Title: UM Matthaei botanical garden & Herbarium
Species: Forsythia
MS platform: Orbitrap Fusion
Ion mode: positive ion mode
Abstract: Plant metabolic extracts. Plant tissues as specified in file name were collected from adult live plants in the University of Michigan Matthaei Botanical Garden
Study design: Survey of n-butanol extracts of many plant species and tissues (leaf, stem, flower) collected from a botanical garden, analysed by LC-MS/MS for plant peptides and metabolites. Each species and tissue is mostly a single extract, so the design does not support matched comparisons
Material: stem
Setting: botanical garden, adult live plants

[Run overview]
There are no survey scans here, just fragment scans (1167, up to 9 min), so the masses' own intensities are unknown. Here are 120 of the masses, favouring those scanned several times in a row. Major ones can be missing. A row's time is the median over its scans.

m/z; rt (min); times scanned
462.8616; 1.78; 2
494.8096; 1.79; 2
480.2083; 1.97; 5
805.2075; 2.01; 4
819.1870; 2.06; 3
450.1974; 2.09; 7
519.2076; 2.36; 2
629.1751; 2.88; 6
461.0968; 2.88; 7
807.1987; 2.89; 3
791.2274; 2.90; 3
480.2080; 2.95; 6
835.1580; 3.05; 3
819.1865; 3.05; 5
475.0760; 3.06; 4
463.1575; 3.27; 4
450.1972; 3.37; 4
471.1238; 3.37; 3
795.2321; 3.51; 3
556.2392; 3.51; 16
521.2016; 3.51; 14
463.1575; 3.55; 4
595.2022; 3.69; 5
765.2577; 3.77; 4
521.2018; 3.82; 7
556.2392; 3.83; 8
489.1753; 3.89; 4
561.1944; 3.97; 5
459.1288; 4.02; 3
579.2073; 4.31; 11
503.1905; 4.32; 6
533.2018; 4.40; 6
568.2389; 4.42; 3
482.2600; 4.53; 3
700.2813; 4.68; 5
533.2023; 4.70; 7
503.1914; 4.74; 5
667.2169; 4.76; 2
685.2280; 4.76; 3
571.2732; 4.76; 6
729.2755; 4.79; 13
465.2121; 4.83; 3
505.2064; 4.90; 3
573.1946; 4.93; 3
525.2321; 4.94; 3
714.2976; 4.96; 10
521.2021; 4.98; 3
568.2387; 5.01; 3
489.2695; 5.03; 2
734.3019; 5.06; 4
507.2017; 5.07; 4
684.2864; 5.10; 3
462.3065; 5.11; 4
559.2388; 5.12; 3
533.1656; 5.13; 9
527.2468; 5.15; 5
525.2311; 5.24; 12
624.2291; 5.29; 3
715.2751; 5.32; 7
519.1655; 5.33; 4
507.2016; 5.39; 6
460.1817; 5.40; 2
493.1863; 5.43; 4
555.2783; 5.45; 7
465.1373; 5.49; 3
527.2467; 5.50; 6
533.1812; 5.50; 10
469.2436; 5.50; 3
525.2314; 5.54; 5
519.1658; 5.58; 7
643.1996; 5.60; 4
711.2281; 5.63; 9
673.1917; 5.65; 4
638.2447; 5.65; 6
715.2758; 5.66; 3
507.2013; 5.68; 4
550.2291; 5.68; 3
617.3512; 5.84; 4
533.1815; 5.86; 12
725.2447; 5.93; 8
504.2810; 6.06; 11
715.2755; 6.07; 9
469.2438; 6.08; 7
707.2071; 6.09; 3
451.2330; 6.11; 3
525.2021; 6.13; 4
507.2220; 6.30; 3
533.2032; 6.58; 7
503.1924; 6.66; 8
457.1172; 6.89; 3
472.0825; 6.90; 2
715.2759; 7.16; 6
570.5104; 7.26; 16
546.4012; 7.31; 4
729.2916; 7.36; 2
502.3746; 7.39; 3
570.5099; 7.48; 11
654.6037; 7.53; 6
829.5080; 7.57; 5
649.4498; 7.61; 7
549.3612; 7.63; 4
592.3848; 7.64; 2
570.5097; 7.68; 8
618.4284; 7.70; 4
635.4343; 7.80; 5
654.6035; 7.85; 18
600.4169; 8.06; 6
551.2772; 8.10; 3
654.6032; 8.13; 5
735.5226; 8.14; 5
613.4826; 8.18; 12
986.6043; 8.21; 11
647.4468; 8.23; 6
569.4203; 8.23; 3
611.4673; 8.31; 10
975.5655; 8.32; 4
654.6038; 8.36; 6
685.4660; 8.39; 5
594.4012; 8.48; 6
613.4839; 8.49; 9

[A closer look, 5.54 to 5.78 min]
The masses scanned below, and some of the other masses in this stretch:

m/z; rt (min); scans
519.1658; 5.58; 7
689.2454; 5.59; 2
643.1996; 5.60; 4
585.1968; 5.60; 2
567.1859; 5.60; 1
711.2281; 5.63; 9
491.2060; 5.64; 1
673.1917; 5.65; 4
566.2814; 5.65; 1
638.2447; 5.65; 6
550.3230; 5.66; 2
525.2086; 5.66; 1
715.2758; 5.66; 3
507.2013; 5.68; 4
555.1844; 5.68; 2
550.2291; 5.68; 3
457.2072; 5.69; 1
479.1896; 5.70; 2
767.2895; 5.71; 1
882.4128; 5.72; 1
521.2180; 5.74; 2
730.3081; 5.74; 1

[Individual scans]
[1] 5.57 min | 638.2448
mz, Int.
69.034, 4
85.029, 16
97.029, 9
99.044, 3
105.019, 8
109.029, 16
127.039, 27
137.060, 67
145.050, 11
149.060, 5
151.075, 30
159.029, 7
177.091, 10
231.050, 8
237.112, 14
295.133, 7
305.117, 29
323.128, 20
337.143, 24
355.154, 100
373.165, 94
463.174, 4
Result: Ion C30H40NO14+, likely [M+NH4]+ of C30H36O14; structure open.
Peak formulas, by exact mass:
  373.165 C21H25O6+
  355.154 C21H23O5+
  337.143 C21H21O4+
  323.128 C20H19O4+
  305.117 C20H17O3+
  295.133 C19H19O3+
  237.112 C13H17O4+
  231.050 C9H11O7+
  177.091 C11H13O2+
  159.029 C6H7O5+
  151.075 C9H11O2+
  149.060 C9H9O2+
  145.050 C6H9O4+
  137.060 C8H9O2+
  127.039 C6H7O3+
  109.029 C6H5O2+
  105.019 C3H5O4+
  97.029 C5H5O2+
  85.029 C4H5O2+
Ranked candidates for C30H36O14 [M+NH4]+:
  COc1ccc(CC2COC(=O)C2Cc2ccc(OC3OC(COC(=O)CC(=O)O)C(O)C(O)C3O)c(OC)c2)cc1OC (in silico) (14%)
  not listed (86%)

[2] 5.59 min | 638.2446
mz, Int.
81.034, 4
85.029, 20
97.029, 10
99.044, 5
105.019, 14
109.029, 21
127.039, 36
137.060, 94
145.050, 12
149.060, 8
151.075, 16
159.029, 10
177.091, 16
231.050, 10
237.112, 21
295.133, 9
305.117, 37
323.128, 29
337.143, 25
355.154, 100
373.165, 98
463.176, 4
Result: Ion C30H40NO14+, likely [M+NH4]+ of C30H36O14; structure open.
Peak formulas, by exact mass:
  463.176 C27H27O7+
  373.165 C21H25O6+
  355.154 C21H23O5+
  337.143 C21H21O4+
  323.128 C20H19O4+
  305.117 C20H17O3+
  295.133 C19H19O3+
  237.112 C13H17O4+
  231.050 C9H11O7+
  177.091 C11H13O2+
  159.029 C6H7O5+
  151.075 C9H11O2+
  149.060 C9H9O2+
  145.050 C6H9O4+
  137.060 C8H9O2+
  127.039 C6H7O3+
  109.029 C6H5O2+
  105.019 C3H5O4+
  99.044 C5H7O2+
  97.029 C5H5O2+
  85.029 C4H5O2+
  81.034 C5H5O+
Ranked candidates for C30H36O14 [M+NH4]+:
  COc1ccc(CC2COC(=O)C2Cc2ccc(OC3OC(COC(=O)CC(=O)O)C(O)C(O)C3O)c(OC)c2)cc1OC (in silico) (14%)
  not listed (86%)

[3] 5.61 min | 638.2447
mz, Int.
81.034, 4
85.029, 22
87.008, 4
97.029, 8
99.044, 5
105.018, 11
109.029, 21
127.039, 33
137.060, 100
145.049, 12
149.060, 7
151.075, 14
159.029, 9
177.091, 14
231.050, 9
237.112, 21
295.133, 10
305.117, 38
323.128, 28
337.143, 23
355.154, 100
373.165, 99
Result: Ion C30H40NO14+, likely [M+NH4]+ of C30H36O14; structure open.
Peak formulas, by exact mass:
  373.165 C21H25O6+
  355.154 C21H23O5+
  337.143 C21H21O4+
  323.128 C20H19O4+
  305.117 C20H17O3+
  295.133 C19H19O3+
  237.112 C13H17O4+
  231.050 C9H11O7+
  177.091 C11H13O2+
  159.029 C6H7O5+
  151.075 C9H11O2+
  149.060 C9H9O2+
  145.049 C6H9O4+
  137.060 C8H9O2+
  127.039 C6H7O3+
  109.029 C6H5O2+
  105.018 C3H5O4+
  99.044 C5H7O2+
  97.029 C5H5O2+
  85.029 C4H5O2+
  81.034 C5H5O+
Ranked candidates for C30H36O14 [M+NH4]+:
  COc1ccc(CC2COC(=O)C2Cc2ccc(OC3OC(COC(=O)CC(=O)O)C(O)C(O)C3O)c(OC)c2)cc1OC (in silico) (14%)
  not listed (86%)

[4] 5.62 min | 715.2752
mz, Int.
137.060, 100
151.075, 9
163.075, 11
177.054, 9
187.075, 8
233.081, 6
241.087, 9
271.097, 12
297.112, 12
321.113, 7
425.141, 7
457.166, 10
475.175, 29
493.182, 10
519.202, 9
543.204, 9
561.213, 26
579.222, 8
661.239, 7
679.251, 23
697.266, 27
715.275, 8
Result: Ion C40H43O12+, likely [M+H]+ of C40H42O12; structure open. Likely class: Furanoid lignans.
Peak formulas, by exact mass:
  715.275 C40H43O12+ precursor
  697.266 C40H41O11+ loss of H2O
  679.251 C40H39O10+ loss of 2 H2O
  579.222 C32H35O10+
  561.213 C32H33O9+
  543.204 C32H31O8+
  519.202 C30H31O8+
  475.175 C28H27O7+
  457.166 C28H25O6+
  425.141 C27H21O5+
  321.113 C20H17O4+
  297.112 C18H17O4+
  271.097 C16H15O4+
  241.087 C15H13O3+
  233.081 C13H13O4+
  187.075 C12H11O2+
  177.054 C10H9O3+
  163.075 C10H11O2+
  151.075 C9H11O2+
  137.060 C8H9O2+

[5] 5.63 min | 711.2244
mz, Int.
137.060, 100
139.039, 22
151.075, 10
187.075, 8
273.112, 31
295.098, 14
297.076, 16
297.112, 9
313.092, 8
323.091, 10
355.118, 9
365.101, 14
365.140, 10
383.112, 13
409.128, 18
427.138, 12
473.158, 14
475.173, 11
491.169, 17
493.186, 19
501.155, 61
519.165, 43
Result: Ion C35H36N4NaO11+, likely [M+Na]+ of C35H36N4O11; structure open. Another ion of the same compound would help confirm this.
Peak formulas, by exact mass:
  187.075 C12H11O2+
  151.075 C9H11O2+
  139.039 C7H7O3+
  137.060 C8H9O2+

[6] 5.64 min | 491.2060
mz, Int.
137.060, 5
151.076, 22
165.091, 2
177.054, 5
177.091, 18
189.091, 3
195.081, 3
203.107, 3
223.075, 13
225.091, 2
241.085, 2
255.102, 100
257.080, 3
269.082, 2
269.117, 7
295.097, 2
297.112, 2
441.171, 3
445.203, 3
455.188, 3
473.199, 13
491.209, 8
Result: Best ion formula, uncertain: C29H31O7+.
Peak formulas, by exact mass:
  491.209 C29H31O7+ precursor
  269.117 C17H17O3+
  255.102 C16H15O3+
  223.075 C15H11O2+
  177.091 C11H13O2+
  177.054 C10H9O3+
  151.076 C9H11O2+
  137.060 C8H9O2+

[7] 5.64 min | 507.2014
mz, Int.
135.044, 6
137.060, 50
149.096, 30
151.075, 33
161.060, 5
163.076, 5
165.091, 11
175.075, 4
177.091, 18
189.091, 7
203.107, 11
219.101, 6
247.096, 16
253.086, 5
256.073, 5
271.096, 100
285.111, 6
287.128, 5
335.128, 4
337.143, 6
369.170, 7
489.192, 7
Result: The ion is C29H31O8+. Possibly formed in the source.
Peak formulas, by exact mass:
  489.192 C29H29O7+ loss of H2O
  369.170 C22H25O5+
  337.143 C21H21O4+
  335.128 C21H19O4+
  287.128 C17H19O4+
  285.111 C17H17O4+
  271.096 C16H15O4+
  253.086 C16H13O3+
  247.096 C14H15O4+
  219.101 C13H15O3+
  203.107 C13H15O2+
  189.091 C12H13O2+
  177.091 C11H13O2+
  175.075 C11H11O2+
  165.091 C10H13O2+
  163.076 C10H11O2+
  161.060 C10H9O2+
  151.075 C9H11O2+
  149.096 C10H13O+
  137.060 C8H9O2+
  135.044 C8H7O2+

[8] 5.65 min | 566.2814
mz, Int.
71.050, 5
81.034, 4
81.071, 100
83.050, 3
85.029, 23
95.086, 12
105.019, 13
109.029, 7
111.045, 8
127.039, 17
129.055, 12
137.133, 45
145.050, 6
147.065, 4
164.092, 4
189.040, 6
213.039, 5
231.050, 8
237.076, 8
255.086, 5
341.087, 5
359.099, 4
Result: Ion C25H44NO13+, likely [M+NH4]+ of C25H40O13; structure open.
Peak formulas, by exact mass:
  255.086 C12H15O6+
  237.076 C12H13O5+
  231.050 C9H11O7+
  213.039 C9H9O6+
  189.040 C7H9O6+
  164.092 C6H14NO4+
  147.065 C6H11O4+
  145.050 C6H9O4+
  137.133 C10H17+
  129.055 C6H9O3+
  127.039 C6H7O3+
  111.045 C6H7O2+
  109.029 C6H5O2+
  105.019 C3H5O4+
  95.086 C7H11+
  85.029 C4H5O2+
  81.071 C6H9+
  81.034 C5H5O+
  71.050 C4H7O+

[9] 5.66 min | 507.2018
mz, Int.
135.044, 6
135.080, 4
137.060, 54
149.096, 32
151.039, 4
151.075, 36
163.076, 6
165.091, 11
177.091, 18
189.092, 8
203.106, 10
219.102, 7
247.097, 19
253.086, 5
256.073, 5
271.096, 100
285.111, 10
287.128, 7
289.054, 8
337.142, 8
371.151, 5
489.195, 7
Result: The ion is C29H31O8+. Possibly formed in the source.
Peak formulas, by exact mass:
  371.151 C21H23O6+
  337.142 C21H21O4+
  287.128 C17H19O4+
  285.111 C17H17O4+
  271.096 C16H15O4+
  253.086 C16H13O3+
  247.097 C14H15O4+
  219.102 C13H15O3+
  203.106 C13H15O2+
  189.092 C12H13O2+
  177.091 C11H13O2+
  165.091 C10H13O2+
  163.076 C10H11O2+
  151.075 C9H11O2+
  151.039 C8H7O3+
  149.096 C10H13O+
  137.060 C8H9O2+
  135.080 C9H11O+
  135.044 C8H7O2+

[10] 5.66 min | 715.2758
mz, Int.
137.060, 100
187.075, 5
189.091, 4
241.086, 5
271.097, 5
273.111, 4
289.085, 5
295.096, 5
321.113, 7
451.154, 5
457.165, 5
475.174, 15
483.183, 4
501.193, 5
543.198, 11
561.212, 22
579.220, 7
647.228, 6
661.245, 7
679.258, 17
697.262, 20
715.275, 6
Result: Ion C40H43O12+, likely [M+H]+ of C40H42O12; structure open. Likely class: Furanoid lignans.
Peak formulas, by exact mass:
  715.275 C40H43O12+ precursor
  697.262 C40H41O11+ loss of H2O
  679.258 C40H39O10+ loss of 2 H2O
  661.245 C40H37O9+ loss of 3 H2O
  647.228 C39H35O9+
  579.220 C32H35O10+
  561.212 C32H33O9+
  501.193 C30H29O7+
  483.183 C30H27O6+
  475.174 C28H27O7+
  457.165 C28H25O6+
  451.154 C29H23O5+
  321.113 C20H17O4+
  295.096 C18H15O4+
  289.085 C19H13O3+
  273.111 C16H17O4+
  271.097 C16H15O4+
  241.086 C15H13O3+
  189.091 C12H13O2+
  187.075 C12H11O2+
  137.060 C8H9O2+

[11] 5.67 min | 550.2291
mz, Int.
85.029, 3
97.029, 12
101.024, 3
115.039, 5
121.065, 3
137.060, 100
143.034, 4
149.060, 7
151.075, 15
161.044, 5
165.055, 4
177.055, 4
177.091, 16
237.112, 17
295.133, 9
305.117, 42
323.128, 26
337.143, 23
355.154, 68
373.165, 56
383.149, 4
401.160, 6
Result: Ion C27H36NO11+, likely [M+NH4]+ of C27H32O11; structure open. Likely class: Lignan glycosides.
Peak formulas, by exact mass:
  401.160 C22H25O7+
  383.149 C22H23O6+
  373.165 C21H25O6+
  355.154 C21H23O5+
  337.143 C21H21O4+
  323.128 C20H19O4+
  295.133 C19H19O3+
  237.112 C13H17O4+
  177.091 C11H13O2+
  177.055 C10H9O3+
  165.055 C9H9O3+
  161.044 C6H9O5+
  151.075 C9H11O2+
  149.060 C9H9O2+
  137.060 C8H9O2+
  115.039 C5H7O3+
  97.029 C5H5O2+

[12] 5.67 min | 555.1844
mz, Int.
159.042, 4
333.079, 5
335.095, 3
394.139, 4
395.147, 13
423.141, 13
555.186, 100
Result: Appears at about the same time as scan 11, and the two masses fit one molecule, C27H32O11, as [M+NH4]+ there and [M+Na]+ here. That would make the ion C27H32NaO11+.
Peak formulas, by exact mass:
  555.186 C27H32NaO11+ precursor
  423.141 C22H24NaO7+
  395.147 C21H24NaO6+
  394.139 C21H23NaO6+•
  335.095 C11H20NaO10+
  333.079 C11H18NaO10+
  159.042 C8H8NaO2+

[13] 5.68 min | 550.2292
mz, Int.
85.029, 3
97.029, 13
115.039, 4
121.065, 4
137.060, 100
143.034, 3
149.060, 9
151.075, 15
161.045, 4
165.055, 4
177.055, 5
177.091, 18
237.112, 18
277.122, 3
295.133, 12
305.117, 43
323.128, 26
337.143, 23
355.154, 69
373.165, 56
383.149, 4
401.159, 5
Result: Ion C27H36NO11+, likely [M+NH4]+ of C27H32O11; structure open. Likely class: Lignan glycosides.
Peak formulas, by exact mass:
  401.159 C22H25O7+
  383.149 C22H23O6+
  373.165 C21H25O6+
  355.154 C21H23O5+
  337.143 C21H21O4+
  323.128 C20H19O4+
  295.133 C19H19O3+
  237.112 C13H17O4+
  177.091 C11H13O2+
  177.055 C10H9O3+
  161.045 C6H9O5+
  151.075 C9H11O2+
  149.060 C9H9O2+
  137.060 C8H9O2+
  115.039 C5H7O3+
  97.029 C5H5O2+

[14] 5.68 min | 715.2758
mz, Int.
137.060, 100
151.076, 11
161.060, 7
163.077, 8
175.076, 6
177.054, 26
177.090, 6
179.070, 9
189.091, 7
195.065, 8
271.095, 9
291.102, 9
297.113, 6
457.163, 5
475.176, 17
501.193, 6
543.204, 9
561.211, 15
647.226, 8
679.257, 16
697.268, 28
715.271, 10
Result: Ion C40H43O12+, likely [M+H]+ of C40H42O12; structure open. Likely class: Furanoid lignans.
Peak formulas, by exact mass:
  715.271 C40H43O12+ precursor
  697.268 C40H41O11+ loss of H2O
  679.257 C40H39O10+ loss of 2 H2O
  647.226 C39H35O9+
  561.211 C32H33O9+
  543.204 C32H31O8+
  501.193 C30H29O7+
  475.176 C28H27O7+
  457.163 C28H25O6+
  297.113 C18H17O4+
  291.102 C19H15O3+
  195.065 C10H11O4+
  189.091 C12H13O2+
  179.070 C10H11O3+
  177.090 C11H13O2+
  177.054 C10H9O3+
  175.076 C11H11O2+
  161.060 C10H9O2+
  151.076 C9H11O2+
  137.060 C8H9O2+

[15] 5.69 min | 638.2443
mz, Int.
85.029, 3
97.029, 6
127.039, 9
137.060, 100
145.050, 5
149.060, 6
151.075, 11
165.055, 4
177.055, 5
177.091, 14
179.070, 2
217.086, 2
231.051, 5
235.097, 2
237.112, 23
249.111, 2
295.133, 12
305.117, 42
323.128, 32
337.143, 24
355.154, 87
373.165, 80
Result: Ion C30H40NO14+, likely [M+NH4]+ of C30H36O14; structure open.
Peak formulas, by exact mass:
  373.165 C21H25O6+
  355.154 C21H23O5+
  337.143 C21H21O4+
  323.128 C20H19O4+
  305.117 C20H17O3+
  295.133 C19H19O3+
  237.112 C13H17O4+
  231.051 C9H11O7+
  177.091 C11H13O2+
  177.055 C10H9O3+
  151.075 C9H11O2+
  149.060 C9H9O2+
  145.050 C6H9O4+
  137.060 C8H9O2+
  127.039 C6H7O3+
  97.029 C5H5O2+
Ranked candidates for C30H36O14 [M+NH4]+:
  COc1ccc(CC2COC(=O)C2Cc2ccc(OC3OC(COC(=O)CC(=O)O)C(O)C(O)C3O)c(OC)c2)cc1OC (in silico) (14%)
  not listed (86%)

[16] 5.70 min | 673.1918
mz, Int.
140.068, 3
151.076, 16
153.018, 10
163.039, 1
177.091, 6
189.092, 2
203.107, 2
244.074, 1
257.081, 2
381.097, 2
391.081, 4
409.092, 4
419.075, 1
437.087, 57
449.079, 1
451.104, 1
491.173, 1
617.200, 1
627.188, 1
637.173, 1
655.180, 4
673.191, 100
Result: Best ion formula, uncertain: C34H34NaO13+. Another ion of the same compound would help confirm this.
Peak formulas, by exact mass:
  673.191 C34H34NaO13+ precursor
  655.180 C34H32NaO12+ loss of H2O
  391.081 C22H15O7+
  203.107 C13H15O2+
  177.091 C11H13O2+
  153.018 C7H5O4+
  151.076 C9H11O2+

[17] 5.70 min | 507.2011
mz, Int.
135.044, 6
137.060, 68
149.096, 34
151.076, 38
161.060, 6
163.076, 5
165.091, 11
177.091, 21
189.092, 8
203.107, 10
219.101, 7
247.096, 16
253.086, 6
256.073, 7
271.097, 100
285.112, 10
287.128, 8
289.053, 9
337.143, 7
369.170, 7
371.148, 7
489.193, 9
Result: The ion is C29H31O8+. Possibly formed in the source.
Peak formulas, by exact mass:
  489.193 C29H29O7+ loss of H2O
  371.148 C21H23O6+
  369.170 C22H25O5+
  337.143 C21H21O4+
  287.128 C17H19O4+
  285.112 C17H17O4+
  271.097 C16H15O4+
  253.086 C16H13O3+
  247.096 C14H15O4+
  219.101 C13H15O3+
  203.107 C13H15O2+
  189.092 C12H13O2+
  177.091 C11H13O2+
  165.091 C10H13O2+
  163.076 C10H11O2+
  161.060 C10H9O2+
  151.076 C9H11O2+
  149.096 C10H13O+
  137.060 C8H9O2+
  135.044 C8H7O2+

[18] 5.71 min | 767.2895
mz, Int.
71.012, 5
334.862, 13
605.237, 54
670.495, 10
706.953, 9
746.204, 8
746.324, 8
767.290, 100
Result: Losses from the precursor: C6H10O5 to 605.237. By mass alone: 71.012 C3H3O2+. Formula: undetermined. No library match.

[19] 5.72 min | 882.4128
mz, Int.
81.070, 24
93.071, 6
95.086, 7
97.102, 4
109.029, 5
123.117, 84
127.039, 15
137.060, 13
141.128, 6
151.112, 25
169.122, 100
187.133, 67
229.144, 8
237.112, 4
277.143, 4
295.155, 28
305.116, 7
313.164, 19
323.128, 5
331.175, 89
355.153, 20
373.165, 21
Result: Ion C43H64NO18+, likely [M+NH4]+ of C43H60O18; structure open.
Peak formulas, by exact mass:
  373.165 C21H25O6+
  355.153 C21H23O5+
  331.175 C16H27O7+
  323.128 C20H19O4+
  313.164 C16H25O6+
  305.116 C20H17O3+
  295.155 C16H23O5+
  277.143 C16H21O4+
  229.144 C12H21O4+
  187.133 C10H19O3+
  169.122 C10H17O2+
  151.112 C10H15O+
  141.128 C9H17O+
  137.060 C8H9O2+
  127.039 C6H7O3+
  123.117 C9H15+
  109.029 C6H5O2+
  95.086 C7H11+
  93.071 C7H9+
  81.070 C6H9+

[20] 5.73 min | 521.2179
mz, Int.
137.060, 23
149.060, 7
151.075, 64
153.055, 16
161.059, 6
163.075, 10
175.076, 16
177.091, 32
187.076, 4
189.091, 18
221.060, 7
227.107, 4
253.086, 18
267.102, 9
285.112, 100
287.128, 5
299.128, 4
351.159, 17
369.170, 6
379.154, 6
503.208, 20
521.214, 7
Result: Ion C30H33O8+, likely [M+H]+ of C30H32O8; structure open.
Peak formulas, by exact mass:
  521.214 C30H33O8+ precursor
  503.208 C30H31O7+ loss of H2O
  379.154 C23H23O5+
  369.170 C22H25O5+
  351.159 C22H23O4+
  299.128 C18H19O4+
  287.128 C17H19O4+
  285.112 C17H17O4+
  267.102 C17H15O3+
  253.086 C16H13O3+
  227.107 C15H15O2+
  221.060 C15H9O2+
  189.091 C12H13O2+
  177.091 C11H13O2+
  175.076 C11H11O2+
  163.075 C10H11O2+
  161.059 C10H9O2+
  153.055 C8H9O3+
  151.075 C9H11O2+
  149.060 C9H9O2+
  137.060 C8H9O2+

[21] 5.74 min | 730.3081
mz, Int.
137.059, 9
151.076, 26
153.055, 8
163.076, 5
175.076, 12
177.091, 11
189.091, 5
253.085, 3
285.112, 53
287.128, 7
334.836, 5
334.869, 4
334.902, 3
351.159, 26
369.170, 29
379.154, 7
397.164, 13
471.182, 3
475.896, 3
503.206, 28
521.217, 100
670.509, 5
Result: Ion C37H48NO14+, likely [M+NH4]+ of C37H44O14; structure open. Likely class: 2-arylbenzofuran flavonoids.
Peak formulas, by exact mass:
  521.217 C30H33O8+
  503.206 C30H31O7+
  397.164 C23H25O6+
  379.154 C23H23O5+
  369.170 C22H25O5+
  351.159 C22H23O4+
  287.128 C17H19O4+
  285.112 C17H17O4+
  189.091 C12H13O2+
  177.091 C11H13O2+
  175.076 C11H11O2+
  163.076 C10H11O2+
  153.055 C8H9O3+
  151.076 C9H11O2+
  137.059 C8H9O2+

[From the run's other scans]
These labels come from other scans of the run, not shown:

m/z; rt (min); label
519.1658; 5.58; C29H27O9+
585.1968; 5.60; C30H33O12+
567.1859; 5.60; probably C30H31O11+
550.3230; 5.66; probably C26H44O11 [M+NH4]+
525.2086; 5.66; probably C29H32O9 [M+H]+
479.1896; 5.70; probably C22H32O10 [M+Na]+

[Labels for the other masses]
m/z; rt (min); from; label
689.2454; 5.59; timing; probably [M+H]+ of the molecule that gives 711.2281 (C35H36N4O11)
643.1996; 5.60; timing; probably [M+Na]+ of the molecule that gives 638.2447 (C30H36O14)
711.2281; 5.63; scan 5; probably C35H36N4O11 [M+Na]+
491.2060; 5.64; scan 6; tentatively C29H31O7+
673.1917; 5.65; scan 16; tentatively C34H34NaO13+
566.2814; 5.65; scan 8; probably C25H40O13 [M+NH4]+
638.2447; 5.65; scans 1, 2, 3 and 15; probably C30H36O14 [M+NH4]+
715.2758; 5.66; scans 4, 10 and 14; probably C40H42O12 [M+H]+
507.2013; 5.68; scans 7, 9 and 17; C29H31O8+
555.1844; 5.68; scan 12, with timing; probably [M+Na]+ of the molecule that gives 550.2291 (C27H32O11)
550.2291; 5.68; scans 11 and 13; probably C27H32O11 [M+NH4]+
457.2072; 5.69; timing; probably [M+H]+ of the molecule that gives 479.1896 (C22H32O10)
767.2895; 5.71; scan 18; no label
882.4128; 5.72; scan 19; probably C43H60O18 [M+NH4]+
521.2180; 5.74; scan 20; probably C30H32O8 [M+H]+
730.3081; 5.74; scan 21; probably C37H44O14 [M+NH4]+

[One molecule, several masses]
- At 5.63 min, 2 masses probably come from one molecule, C35H36N4O11: 711.2281 [M+Na]+ and 689.2454 [M+H]+.
- At 5.65 min, 2 masses probably come from one molecule, C30H36O14: 638.2447 [M+NH4]+ and 643.1996 [M+Na]+.
- At 5.68 min, 2 masses probably come from one molecule, C27H32O11: 550.2291 [M+NH4]+ and 555.1844 [M+Na]+.
- At 5.70 min, 2 masses probably come from one molecule, C22H32O10: 479.1896 [M+Na]+ and 457.2072 [M+H]+.